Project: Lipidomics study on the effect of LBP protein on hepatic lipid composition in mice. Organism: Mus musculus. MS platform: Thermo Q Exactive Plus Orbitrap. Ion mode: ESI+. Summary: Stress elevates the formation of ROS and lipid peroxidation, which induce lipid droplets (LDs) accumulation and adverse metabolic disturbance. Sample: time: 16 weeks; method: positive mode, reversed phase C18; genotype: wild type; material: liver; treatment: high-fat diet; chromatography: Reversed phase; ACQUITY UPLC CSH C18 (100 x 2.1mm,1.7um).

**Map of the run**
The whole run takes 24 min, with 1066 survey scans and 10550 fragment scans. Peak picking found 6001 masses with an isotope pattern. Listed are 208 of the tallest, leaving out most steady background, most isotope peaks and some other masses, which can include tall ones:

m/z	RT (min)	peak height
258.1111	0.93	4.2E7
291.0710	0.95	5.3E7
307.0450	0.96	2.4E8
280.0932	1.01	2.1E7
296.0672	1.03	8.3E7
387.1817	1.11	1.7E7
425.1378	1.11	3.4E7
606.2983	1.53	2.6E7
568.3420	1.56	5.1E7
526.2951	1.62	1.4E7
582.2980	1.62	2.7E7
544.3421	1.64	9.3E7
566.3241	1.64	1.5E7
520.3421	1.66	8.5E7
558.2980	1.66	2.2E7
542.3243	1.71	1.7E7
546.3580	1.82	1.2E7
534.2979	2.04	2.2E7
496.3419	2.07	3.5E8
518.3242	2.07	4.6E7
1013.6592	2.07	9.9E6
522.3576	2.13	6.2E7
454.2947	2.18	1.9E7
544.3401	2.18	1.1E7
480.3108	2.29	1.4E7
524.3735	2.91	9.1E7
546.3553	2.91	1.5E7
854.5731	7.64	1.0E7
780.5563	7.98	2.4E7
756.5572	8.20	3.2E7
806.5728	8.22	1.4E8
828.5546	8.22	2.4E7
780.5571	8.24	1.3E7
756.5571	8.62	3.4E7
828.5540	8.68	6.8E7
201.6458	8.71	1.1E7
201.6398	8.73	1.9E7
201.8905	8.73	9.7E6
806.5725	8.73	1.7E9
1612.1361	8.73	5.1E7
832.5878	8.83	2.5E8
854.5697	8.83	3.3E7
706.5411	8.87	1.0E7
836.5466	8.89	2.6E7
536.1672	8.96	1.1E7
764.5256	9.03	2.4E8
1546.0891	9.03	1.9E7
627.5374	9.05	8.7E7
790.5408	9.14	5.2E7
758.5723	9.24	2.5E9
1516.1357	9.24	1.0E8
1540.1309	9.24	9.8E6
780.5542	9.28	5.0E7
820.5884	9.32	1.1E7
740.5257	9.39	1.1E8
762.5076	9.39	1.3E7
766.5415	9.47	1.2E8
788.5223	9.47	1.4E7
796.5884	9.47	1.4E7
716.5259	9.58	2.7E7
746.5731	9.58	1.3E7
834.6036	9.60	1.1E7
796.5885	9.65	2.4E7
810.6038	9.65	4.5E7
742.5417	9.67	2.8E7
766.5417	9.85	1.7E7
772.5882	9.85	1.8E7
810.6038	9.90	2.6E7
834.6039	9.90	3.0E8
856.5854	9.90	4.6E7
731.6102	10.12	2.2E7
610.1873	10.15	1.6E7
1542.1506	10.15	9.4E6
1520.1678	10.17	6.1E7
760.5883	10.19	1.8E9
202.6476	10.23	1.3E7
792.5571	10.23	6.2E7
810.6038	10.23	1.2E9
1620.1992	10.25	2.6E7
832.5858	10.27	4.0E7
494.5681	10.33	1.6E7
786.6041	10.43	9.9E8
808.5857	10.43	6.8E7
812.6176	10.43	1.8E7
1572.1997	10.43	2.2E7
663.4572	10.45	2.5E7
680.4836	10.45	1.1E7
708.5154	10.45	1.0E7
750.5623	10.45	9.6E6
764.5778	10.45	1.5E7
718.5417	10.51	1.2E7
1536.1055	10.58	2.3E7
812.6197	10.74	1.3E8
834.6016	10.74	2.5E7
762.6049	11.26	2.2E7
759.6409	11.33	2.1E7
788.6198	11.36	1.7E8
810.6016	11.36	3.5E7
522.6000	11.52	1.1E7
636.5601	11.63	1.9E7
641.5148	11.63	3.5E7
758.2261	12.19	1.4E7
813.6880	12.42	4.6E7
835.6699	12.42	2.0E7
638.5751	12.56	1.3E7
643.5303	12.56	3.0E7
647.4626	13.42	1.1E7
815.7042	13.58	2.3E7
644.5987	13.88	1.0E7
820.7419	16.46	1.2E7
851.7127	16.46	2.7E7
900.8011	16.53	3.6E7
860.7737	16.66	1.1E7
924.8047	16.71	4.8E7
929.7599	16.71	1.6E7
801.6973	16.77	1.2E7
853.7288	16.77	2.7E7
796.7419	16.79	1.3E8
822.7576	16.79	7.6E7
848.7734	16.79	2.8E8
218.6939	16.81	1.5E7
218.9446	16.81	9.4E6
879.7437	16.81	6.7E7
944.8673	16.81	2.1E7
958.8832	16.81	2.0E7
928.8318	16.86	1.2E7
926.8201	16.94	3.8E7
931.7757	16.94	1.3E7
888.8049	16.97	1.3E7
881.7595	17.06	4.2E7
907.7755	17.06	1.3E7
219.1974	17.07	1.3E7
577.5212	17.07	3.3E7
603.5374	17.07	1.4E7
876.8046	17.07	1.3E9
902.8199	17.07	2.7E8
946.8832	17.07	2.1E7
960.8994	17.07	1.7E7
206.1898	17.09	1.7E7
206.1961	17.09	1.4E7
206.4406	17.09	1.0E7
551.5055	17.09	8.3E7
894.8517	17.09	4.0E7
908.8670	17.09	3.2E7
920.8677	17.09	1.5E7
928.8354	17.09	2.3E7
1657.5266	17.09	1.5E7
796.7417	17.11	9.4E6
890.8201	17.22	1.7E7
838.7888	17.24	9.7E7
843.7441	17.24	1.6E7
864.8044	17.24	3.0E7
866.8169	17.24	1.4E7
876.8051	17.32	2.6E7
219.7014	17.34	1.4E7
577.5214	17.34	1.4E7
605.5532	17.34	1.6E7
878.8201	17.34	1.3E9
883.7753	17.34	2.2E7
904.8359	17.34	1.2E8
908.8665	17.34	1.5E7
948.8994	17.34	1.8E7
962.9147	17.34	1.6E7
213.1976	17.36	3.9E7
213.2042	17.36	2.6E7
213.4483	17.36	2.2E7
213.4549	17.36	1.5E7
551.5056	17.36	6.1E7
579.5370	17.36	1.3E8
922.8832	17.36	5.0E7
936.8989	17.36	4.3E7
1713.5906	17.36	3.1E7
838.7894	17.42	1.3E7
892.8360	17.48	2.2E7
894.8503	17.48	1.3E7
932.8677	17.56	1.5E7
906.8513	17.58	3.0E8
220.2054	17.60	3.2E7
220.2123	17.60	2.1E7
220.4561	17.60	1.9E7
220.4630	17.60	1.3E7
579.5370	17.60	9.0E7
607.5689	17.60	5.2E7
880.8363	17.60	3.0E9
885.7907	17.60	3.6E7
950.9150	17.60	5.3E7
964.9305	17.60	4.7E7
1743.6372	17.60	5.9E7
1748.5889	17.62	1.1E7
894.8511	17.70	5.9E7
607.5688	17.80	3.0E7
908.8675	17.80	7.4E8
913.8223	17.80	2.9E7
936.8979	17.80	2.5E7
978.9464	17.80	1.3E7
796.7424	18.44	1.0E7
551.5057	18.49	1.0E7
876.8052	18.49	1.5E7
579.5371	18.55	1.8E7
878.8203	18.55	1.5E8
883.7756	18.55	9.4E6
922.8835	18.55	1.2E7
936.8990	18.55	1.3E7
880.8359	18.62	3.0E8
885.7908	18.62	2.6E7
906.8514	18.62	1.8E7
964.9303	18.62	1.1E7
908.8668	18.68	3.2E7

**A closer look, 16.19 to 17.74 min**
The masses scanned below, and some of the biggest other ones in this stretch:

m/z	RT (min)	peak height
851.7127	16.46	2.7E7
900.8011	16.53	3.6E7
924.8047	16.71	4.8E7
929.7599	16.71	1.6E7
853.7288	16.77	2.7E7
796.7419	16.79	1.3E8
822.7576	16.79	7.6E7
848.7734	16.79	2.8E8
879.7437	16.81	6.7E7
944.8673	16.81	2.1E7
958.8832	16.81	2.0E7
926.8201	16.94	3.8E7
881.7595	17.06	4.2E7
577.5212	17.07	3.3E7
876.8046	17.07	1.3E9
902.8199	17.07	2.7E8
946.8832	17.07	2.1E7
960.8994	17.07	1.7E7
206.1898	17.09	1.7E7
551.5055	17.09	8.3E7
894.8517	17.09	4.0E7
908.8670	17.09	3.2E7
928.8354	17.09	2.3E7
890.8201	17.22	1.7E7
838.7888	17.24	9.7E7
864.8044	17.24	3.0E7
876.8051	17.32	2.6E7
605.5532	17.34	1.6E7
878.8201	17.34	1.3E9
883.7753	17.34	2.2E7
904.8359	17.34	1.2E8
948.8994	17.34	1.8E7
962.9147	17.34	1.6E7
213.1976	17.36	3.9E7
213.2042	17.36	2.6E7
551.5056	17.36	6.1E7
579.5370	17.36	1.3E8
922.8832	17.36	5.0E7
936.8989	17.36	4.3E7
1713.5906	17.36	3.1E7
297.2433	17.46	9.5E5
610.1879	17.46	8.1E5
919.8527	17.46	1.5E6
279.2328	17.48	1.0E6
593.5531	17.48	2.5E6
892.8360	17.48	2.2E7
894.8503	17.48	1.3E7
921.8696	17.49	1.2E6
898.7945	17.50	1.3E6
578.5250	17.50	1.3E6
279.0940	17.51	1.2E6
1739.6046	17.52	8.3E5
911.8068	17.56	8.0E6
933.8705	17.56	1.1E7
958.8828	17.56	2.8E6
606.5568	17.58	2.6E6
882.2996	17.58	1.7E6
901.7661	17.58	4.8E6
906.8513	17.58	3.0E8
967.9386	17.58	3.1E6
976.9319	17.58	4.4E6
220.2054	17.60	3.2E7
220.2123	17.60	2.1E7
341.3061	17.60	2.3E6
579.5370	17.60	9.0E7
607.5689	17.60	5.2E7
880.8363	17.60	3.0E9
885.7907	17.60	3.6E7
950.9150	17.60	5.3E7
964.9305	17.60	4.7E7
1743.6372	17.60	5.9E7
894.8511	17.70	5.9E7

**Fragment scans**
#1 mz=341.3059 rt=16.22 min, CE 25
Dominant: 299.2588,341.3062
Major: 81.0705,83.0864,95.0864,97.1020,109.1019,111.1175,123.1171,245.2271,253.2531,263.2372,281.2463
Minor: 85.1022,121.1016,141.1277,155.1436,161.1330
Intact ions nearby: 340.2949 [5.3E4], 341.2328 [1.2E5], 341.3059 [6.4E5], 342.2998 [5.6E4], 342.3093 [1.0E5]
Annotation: Ion C21H41O3+, likely [M+H]+ of C21H40O3; structure open.
Assigned peaks:
- m/z 81.0705 C6H9+
- m/z 83.0864 C6H11+
- m/z 85.1022 C6H13+
- m/z 95.0864 C7H11+
- m/z 97.1020 C7H13+
- m/z 109.1019 C8H13+
- m/z 111.1175 C8H15+
- m/z 121.1016 C9H13+
- m/z 123.1171 C9H15+
- m/z 141.1277 C9H17O+
- m/z 155.1436 C10H19O+
- m/z 161.1330 C12H17+
- m/z 341.3062 precursor

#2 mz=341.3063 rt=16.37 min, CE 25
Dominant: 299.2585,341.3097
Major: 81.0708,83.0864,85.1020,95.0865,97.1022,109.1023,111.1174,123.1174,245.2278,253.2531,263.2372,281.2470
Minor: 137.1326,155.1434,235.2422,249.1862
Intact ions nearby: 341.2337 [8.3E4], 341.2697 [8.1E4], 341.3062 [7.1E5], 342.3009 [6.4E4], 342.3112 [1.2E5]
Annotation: Ion C21H41O3+, likely [M+H]+ of C21H40O3; structure open.
Assigned peaks:
- m/z 81.0708 C6H9+
- m/z 83.0864 C6H11+
- m/z 85.1020 C6H13+
- m/z 95.0865 C7H11+
- m/z 97.1022 C7H13+
- m/z 109.1023 C8H13+
- m/z 111.1174 C8H15+
- m/z 123.1174 C9H15+
- m/z 155.1434 C10H19O+
- m/z 245.2278 C18H29+
- m/z 341.3097 precursor

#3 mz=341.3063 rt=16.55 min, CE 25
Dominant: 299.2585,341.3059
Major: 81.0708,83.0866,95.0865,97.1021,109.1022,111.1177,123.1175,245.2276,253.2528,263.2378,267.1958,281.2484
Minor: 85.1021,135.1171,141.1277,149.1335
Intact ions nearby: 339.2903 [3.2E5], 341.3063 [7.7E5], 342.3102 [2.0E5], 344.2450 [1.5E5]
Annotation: Composition C21H41O3+; not identified further. May be an in-source fragment.
Assigned peaks:
- m/z 81.0708 C6H9+
- m/z 83.0866 C6H11+
- m/z 85.1021 C6H13+
- m/z 95.0865 C7H11+
- m/z 97.1021 C7H13+
- m/z 109.1022 C8H13+
- m/z 111.1177 C8H15+
- m/z 123.1175 C9H15+
- m/z 135.1171 C10H15+
- m/z 141.1277 C9H17O+
- m/z 149.1335 C11H17+
- m/z 245.2276 C18H29+
- m/z 341.3059 precursor

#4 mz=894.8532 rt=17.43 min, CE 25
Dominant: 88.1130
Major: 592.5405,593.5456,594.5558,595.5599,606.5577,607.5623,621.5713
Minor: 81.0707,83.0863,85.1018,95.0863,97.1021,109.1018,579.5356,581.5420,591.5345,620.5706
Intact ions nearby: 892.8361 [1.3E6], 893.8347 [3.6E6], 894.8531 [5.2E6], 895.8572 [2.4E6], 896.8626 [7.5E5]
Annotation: Composition C56H112NO6+; not identified further. A better scan would help confirm this.

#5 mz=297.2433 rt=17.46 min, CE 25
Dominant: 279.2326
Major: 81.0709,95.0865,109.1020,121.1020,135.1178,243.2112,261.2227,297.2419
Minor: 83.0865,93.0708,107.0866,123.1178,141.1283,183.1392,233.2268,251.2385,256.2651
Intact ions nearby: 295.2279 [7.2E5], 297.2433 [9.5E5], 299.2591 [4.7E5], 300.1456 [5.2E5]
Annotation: Composition C18H33O3+; not identified further.
Assigned peaks:
- m/z 81.0709 C6H9+
- m/z 83.0865 C6H11+
- m/z 93.0708 C7H9+
- m/z 95.0865 C7H11+
- m/z 107.0866 C8H11+
- m/z 109.1020 C8H13+
- m/z 121.1020 C9H13+
- m/z 123.1178 C9H15+
- m/z 135.1178 C10H15+
- m/z 141.1283 C9H17O+
- m/z 183.1392 C11H19O2+
- m/z 251.2385 C17H31O+
- m/z 261.2227 C18H29O+
- m/z 297.2419 precursor

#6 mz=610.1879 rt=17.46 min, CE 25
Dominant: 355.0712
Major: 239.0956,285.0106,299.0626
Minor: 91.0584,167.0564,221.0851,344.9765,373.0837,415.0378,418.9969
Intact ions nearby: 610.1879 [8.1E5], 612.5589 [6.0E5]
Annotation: Likely siloxane background ion.

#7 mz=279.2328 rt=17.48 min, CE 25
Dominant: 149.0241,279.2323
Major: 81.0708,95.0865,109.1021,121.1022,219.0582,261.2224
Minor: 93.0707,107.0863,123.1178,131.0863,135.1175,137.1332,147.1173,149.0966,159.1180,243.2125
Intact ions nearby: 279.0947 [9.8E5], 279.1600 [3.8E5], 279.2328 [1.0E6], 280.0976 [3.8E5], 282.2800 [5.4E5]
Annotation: Composition C18H31O2+; not identified further. Likely class: Fatty Acyls. The spectrum may be mixed.
Assigned peaks:
- m/z 81.0708 C6H9+
- m/z 93.0707 C7H9+
- m/z 95.0865 C7H11+
- m/z 107.0863 C8H11+
- m/z 109.1021 C8H13+
- m/z 121.1022 C9H13+
- m/z 123.1178 C9H15+
- m/z 131.0863 C10H11+
- m/z 135.1175 C10H15+
- m/z 137.1332 C10H17+
- m/z 147.1173 C11H15+
- m/z 149.0966 C10H13O+
- m/z 243.2125 C18H27+
- m/z 261.2224 C18H29O+
- m/z 279.2323 precursor

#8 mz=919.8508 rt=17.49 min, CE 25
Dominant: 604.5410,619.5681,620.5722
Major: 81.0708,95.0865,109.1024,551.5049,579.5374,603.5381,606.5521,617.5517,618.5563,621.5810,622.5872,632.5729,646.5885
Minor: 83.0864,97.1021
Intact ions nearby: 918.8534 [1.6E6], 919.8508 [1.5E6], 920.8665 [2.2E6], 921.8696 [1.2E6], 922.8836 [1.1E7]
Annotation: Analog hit: TG 53:2 | [M+NH4]+ | delta +29.0265 | +CH3N. (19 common, 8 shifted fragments) Formula C57H107NO6, [M+NH4]+. The scaffold is a hypothesis.
Assigned peaks:
- m/z 95.0865 C7H11+
- m/z 97.1021 C7H13+
- m/z 109.1024 C8H13+
- m/z 579.5374 C37H71O4+
- m/z 603.5381 C39H71O4+
- m/z 606.5521 C38H72NO4+
- m/z 617.5517 C35H73N2O6+
- m/z 619.5681 C35H75N2O6+

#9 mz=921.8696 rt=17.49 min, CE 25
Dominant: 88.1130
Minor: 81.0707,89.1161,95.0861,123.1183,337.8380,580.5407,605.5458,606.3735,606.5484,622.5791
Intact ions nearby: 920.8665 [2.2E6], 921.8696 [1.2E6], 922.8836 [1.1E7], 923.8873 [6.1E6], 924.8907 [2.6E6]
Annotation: Tentative composition C58H114NO6+. The selected precursor is its M+1 isotope peak.

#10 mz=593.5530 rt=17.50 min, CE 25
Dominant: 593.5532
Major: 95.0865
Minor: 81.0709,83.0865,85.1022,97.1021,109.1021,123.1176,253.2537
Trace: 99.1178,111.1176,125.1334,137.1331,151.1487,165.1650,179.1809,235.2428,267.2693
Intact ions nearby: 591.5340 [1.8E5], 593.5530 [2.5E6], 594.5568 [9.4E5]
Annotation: Composition C38H73O4+; not identified further. Likely class: Glycerolipids.
Assigned peaks:
- m/z 81.0709 C6H9+
- m/z 83.0865 C6H11+
- m/z 85.1022 C6H13+
- m/z 95.0865 C7H11+
- m/z 97.1021 C7H13+
- m/z 99.1178 C7H15+
- m/z 109.1021 C8H13+
- m/z 111.1176 C8H15+
- m/z 123.1176 C9H15+
- m/z 125.1334 C9H17+
- m/z 137.1331 C10H17+
- m/z 151.1487 C11H19+
- m/z 165.1650 C12H21+
- m/z 179.1809 C13H23+
- m/z 253.2537 C17H33O+
- m/z 267.2693 C18H35O+
- m/z 593.5532 precursor

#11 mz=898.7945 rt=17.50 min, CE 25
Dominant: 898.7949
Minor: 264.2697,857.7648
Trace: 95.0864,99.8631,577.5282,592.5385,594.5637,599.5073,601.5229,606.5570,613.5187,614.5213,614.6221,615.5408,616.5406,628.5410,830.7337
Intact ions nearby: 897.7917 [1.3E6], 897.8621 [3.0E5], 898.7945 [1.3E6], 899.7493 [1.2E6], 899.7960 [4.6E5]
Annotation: Composition C56H106NaO6+; not identified further. The selected precursor is its M+1 isotope peak.

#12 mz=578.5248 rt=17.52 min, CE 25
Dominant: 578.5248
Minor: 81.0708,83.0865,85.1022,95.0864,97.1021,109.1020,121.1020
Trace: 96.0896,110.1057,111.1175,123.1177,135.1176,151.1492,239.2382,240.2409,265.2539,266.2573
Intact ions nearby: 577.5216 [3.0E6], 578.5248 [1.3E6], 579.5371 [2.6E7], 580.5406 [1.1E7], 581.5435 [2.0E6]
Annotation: By mass alone: 151.1492 C11H19+, 135.1176 C10H15+, 123.1177 C9H15+, 121.1020 C9H13+, 111.1175 C8H15+, 109.1020 C8H13+, 97.1021 C7H13+, 95.0864 C7H11+, 85.1022 C6H13+, 83.0865 C6H11+, 81.0708 C6H9+. Formula: undetermined. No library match.

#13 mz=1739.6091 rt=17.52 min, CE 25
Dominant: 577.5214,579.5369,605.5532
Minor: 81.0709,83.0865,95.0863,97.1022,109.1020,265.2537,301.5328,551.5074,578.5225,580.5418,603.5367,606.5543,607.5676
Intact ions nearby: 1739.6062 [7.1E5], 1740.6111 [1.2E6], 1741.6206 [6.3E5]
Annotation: Composition C110H212NO12+; not identified further. This ion alone may not settle the call. Some main peaks are unassigned, so the spectrum may be mixed.

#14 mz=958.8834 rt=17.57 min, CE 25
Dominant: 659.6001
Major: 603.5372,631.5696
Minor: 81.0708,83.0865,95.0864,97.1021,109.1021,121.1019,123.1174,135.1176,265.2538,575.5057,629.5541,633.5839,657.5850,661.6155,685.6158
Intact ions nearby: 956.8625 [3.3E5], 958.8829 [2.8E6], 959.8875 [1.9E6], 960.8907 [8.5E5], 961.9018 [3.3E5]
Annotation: Ion C61H116NO6+, likely [M+NH4]+ of C61H112O6; structure open. Likely class: Glycerolipids.
Assigned peaks:
- m/z 81.0708 C6H9+
- m/z 83.0865 C6H11+
- m/z 95.0864 C7H11+
- m/z 97.1021 C7H13+
- m/z 109.1021 C8H13+
- m/z 121.1019 C9H13+
- m/z 123.1174 C9H15+
- m/z 135.1176 C10H15+
- m/z 265.2538 C18H33O+
- m/z 575.5057 C37H67O4+
- m/z 603.5372 C39H71O4+
- m/z 629.5541 C41H73O4+
- m/z 631.5696 C41H75O4+
- m/z 657.5850 C43H77O4+
- m/z 659.6001 C43H79O4+
- m/z 685.6158 C45H81O4+

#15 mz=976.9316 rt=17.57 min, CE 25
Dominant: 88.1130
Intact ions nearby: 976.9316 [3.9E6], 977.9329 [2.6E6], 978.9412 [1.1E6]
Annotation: Tentative composition C62H122NO6+. A better scan would help confirm this.

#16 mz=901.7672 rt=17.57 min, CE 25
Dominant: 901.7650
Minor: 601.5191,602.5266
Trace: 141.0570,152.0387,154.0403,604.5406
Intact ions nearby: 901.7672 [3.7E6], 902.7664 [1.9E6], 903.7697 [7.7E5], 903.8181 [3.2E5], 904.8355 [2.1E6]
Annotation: Composition C55H106KO6+; not identified further. This ion alone may not settle the call.

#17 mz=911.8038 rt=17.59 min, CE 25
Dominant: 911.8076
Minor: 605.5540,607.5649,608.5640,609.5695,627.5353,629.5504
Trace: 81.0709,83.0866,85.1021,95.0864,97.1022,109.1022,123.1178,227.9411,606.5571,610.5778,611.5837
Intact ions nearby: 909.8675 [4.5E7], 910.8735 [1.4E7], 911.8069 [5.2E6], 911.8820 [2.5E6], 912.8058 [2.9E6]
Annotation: Ion C57H108NaO6+, likely [M+Na]+ of C57H108O6; structure open. Likely class: Glycerolipids.
Assigned peaks:
- m/z 81.0709 C6H9+
- m/z 83.0866 C6H11+
- m/z 85.1021 C6H13+
- m/z 95.0864 C7H11+
- m/z 97.1022 C7H13+
- m/z 109.1022 C8H13+
- m/z 123.1178 C9H15+
- m/z 627.5353 C39H72NaO4+
- m/z 629.5504 C39H74NaO4+
- m/z 911.8076 precursor

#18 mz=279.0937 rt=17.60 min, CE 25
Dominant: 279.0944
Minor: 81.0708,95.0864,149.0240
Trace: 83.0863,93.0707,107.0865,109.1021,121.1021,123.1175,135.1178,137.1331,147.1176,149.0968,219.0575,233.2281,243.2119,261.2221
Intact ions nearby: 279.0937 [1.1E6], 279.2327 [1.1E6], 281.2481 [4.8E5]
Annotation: Tentative composition C18H16OP+.

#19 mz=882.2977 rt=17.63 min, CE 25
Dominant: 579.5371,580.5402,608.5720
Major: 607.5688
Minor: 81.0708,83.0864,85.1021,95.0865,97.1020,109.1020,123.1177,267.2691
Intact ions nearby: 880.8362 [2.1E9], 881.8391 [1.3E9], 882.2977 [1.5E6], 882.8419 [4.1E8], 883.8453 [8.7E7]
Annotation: By mass alone: 109.1020 C8H13+, 97.1020 C7H13+, 95.0865 C7H11+, 85.1021 C6H13+, 83.0864 C6H11+, 81.0708 C6H9+. Formula: undetermined. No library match. The spectrum may be mixed.

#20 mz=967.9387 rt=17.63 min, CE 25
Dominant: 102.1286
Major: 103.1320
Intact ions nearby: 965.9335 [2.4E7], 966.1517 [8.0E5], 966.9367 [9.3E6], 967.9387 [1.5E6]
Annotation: Tentative composition C60H123N2O6+. This ion alone may not settle the call.
Assigned peaks:
- m/z 102.1286 C6H16N+

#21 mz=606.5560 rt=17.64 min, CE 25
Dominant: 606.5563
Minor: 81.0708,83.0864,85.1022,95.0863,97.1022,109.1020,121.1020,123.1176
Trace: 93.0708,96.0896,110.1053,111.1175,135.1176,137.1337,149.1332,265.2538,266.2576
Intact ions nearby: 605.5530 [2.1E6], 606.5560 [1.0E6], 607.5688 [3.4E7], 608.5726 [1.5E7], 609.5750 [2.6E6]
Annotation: By mass alone: 149.1332 C11H17+, 137.1337 C10H17+, 135.1176 C10H15+, 123.1176 C9H15+, 121.1020 C9H13+, 111.1175 C8H15+, 109.1020 C8H13+, 97.1022 C7H13+, 95.0863 C7H11+, 93.0708 C7H9+, 85.1022 C6H13+, 83.0864 C6H11+, 81.0708 C6H9+. Formula: undetermined. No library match.

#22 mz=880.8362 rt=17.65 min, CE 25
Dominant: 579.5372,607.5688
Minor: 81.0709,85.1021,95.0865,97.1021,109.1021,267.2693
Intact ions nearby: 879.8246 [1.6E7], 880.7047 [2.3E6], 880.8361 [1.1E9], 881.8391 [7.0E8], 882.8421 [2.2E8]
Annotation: Elutes with scan 16, and the two masses fit one molecule, C55H106O6, as [M+K]+ there and [M+NH4]+ here. Lipid: TG 52:0 (C55H106O6, [M+NH4]+).
Assigned peaks:
- m/z 81.0709 C6H9+
- m/z 85.1021 C6H13+
- m/z 95.0865 C7H11+
- m/z 97.1021 C7H13+
- m/z 109.1021 C8H13+
- m/z 579.5372 C37H71O4+
- m/z 607.5688 C39H75O4+

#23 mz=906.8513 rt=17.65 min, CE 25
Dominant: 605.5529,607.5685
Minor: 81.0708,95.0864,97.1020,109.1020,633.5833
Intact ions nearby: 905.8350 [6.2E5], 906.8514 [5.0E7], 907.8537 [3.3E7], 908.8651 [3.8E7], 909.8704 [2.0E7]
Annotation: Comes out with scan 17, and the two masses fit one molecule, C57H108O6, as [M+Na]+ there and [M+NH4]+ here. triacylglycerol; TG 54:1; C57H108O6; [M+NH4]+.
Assigned peaks:
- m/z 81.0708 C6H9+
- m/z 95.0864 C7H11+
- m/z 97.1020 C7H13+
- m/z 109.1020 C8H13+
- m/z 605.5529 C39H73O4+
- m/z 607.5685 C39H75O4+

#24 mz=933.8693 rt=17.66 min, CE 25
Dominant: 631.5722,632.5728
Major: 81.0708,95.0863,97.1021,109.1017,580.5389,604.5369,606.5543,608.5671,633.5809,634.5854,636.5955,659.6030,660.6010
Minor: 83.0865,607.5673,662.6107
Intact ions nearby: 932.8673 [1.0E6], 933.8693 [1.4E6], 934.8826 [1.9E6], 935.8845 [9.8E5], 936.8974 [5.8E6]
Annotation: Composition C59H114NO6+; not identified further. The selected precursor is its M+1 isotope peak.

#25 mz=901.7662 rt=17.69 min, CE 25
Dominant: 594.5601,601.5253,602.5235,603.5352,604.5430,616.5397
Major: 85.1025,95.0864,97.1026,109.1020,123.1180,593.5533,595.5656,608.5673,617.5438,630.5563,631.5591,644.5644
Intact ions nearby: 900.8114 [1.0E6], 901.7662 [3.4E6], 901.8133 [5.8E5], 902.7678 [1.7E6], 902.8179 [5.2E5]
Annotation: Elutes with scan 22, and the two masses fit one molecule, C55H106O6, as [M+NH4]+ there and [M+K]+ here. The ion is then C55H106KO6+.

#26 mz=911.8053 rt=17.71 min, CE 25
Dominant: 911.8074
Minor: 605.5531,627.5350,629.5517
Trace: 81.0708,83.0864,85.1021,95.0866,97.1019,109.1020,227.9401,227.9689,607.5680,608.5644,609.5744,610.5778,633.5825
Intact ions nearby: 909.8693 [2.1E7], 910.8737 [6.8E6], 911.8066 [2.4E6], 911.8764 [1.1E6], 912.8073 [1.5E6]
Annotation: Comes out with scan 23, and together they fit one molecule, C57H108O6, as [M+NH4]+ there and [M+Na]+ here. So this ion is probably C57H108NaO6+.
Assigned peaks:
- m/z 81.0708 C6H9+
- m/z 83.0864 C6H11+
- m/z 85.1021 C6H13+
- m/z 95.0866 C7H11+
- m/z 97.1019 C7H13+
- m/z 109.1020 C8H13+
- m/z 607.5680 C37H76NaO4+
- m/z 627.5350 C39H72NaO4+
- m/z 629.5517 C39H74NaO4+
- m/z 633.5825 C39H78NaO4+
- m/z 911.8074 precursor

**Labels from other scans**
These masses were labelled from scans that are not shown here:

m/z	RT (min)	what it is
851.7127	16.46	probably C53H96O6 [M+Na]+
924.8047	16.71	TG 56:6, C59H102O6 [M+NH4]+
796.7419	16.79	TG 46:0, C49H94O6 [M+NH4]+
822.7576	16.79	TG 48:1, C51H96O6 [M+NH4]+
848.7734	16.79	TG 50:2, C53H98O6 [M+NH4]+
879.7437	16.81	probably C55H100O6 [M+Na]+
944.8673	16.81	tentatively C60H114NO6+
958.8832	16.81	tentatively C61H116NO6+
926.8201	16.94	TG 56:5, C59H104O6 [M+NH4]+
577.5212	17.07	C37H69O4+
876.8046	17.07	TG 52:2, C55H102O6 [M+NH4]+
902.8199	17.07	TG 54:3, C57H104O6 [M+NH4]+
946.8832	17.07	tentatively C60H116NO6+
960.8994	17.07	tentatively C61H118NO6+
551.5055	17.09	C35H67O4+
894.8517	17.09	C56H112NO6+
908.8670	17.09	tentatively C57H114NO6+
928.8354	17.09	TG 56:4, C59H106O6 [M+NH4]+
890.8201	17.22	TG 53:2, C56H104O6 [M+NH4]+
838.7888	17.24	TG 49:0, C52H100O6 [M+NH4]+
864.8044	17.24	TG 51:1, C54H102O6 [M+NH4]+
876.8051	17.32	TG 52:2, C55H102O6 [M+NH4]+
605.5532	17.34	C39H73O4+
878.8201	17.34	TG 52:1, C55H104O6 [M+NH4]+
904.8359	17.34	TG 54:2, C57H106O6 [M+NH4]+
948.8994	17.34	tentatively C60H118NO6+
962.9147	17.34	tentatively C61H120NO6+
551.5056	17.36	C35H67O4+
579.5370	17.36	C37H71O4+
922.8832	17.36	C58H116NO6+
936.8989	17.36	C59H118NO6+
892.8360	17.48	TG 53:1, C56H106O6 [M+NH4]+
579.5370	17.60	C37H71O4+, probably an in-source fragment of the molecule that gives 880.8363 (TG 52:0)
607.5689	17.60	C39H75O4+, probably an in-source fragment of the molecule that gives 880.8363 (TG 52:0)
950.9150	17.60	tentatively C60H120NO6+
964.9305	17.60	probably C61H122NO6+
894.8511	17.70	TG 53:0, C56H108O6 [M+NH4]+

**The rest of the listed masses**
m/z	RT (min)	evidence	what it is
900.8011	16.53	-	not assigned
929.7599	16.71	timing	probably [M+Na]+ of the molecule that gives 924.8047 (TG 56:6)
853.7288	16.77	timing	probably [M+Na]+ of the molecule that gives 848.7734 (TG 50:2)
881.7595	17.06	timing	probably [M+Na]+ of the molecule that gives 876.8046 (TG 52:2)
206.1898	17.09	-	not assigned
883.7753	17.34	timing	probably [M+Na]+ of the molecule that gives 878.8201 (TG 52:1)
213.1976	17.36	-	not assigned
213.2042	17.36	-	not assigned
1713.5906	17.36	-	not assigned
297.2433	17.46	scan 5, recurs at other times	C18H33O3+ (perhaps background, or a peak's tail)
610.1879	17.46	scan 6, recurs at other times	probably a siloxane background ion (perhaps background, or a peak's tail)
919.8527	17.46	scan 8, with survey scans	probably an isotope peak of 918.8521, and not the ion that its scan alone suggests
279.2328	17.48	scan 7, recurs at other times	C18H31O2+ (the spectrum may be mixed) (perhaps background, or a peak's tail)
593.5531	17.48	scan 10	C38H73O4+
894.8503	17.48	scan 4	probably C56H112NO6+
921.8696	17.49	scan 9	perhaps an isotope peak of C58H114NO6+
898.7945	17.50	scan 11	perhaps an isotope peak of C56H106NaO6+
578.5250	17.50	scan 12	not assigned
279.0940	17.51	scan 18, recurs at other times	tentatively C18H16OP+ (perhaps background, or a peak's tail)
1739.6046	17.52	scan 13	probably C110H212NO12+ (the spectrum may be mixed)
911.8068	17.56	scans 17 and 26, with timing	probably [M+Na]+ of the molecule that gives 906.8513 (TG 54:1)
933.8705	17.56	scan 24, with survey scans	probably an isotope peak of 932.8677
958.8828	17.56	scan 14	probably C61H112O6 [M+NH4]+
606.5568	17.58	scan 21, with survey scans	probably an isotope peak of 605.5532
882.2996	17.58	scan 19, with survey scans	probably an isotope peak of 881.2950
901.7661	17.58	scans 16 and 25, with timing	probably [M+K]+ of the molecule that gives 880.8363 (TG 52:0)
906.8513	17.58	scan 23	TG 54:1, C57H108O6 [M+NH4]+
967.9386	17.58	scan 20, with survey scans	probably an isotope peak of 964.9305, and not the ion that its scan alone suggests
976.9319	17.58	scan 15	tentatively C62H122NO6+
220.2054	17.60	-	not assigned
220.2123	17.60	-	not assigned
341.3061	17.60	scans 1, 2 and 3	probably C21H40O3 [M+H]+
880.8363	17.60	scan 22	TG 52:0, C55H106O6 [M+NH4]+
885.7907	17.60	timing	probably [M+Na]+ of the molecule that gives 880.8363 (TG 52:0)
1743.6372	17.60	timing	probably [2M+NH4]+ of the molecule that gives 880.8363 (TG 52:0)

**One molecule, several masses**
- At 16.71 min, 2 masses probably come from one molecule, TG 56:6 (C59H102O6): 924.8047 [M+NH4]+ and 929.7599 [M+Na]+.
- At 16.79 min, 2 masses probably come from one molecule, TG 50:2 (C53H98O6): 848.7734 [M+NH4]+ and 853.7288 [M+Na]+.
- At 17.07 min, 2 masses probably come from one molecule, TG 52:2 (C55H102O6): 876.8046 [M+NH4]+ and 881.7595 [M+Na]+.
- At 17.34 min, 2 masses probably come from one molecule, TG 52:1 (C55H104O6): 878.8201 [M+NH4]+ and 883.7753 [M+Na]+.
- At 17.58 min, 2 masses probably come from one molecule, TG 54:1 (C57H108O6): 906.8513 [M+NH4]+ and 911.8068 [M+Na]+.
- At 17.60 min, 6 masses probably come from one molecule, TG 52:0 (C55H106O6): 880.8363 [M+NH4]+, 885.7907 [M+Na]+, 901.7661 [M+K]+, 1743.6372 [2M+NH4]+, 579.5370 fragment and 607.5689 fragment.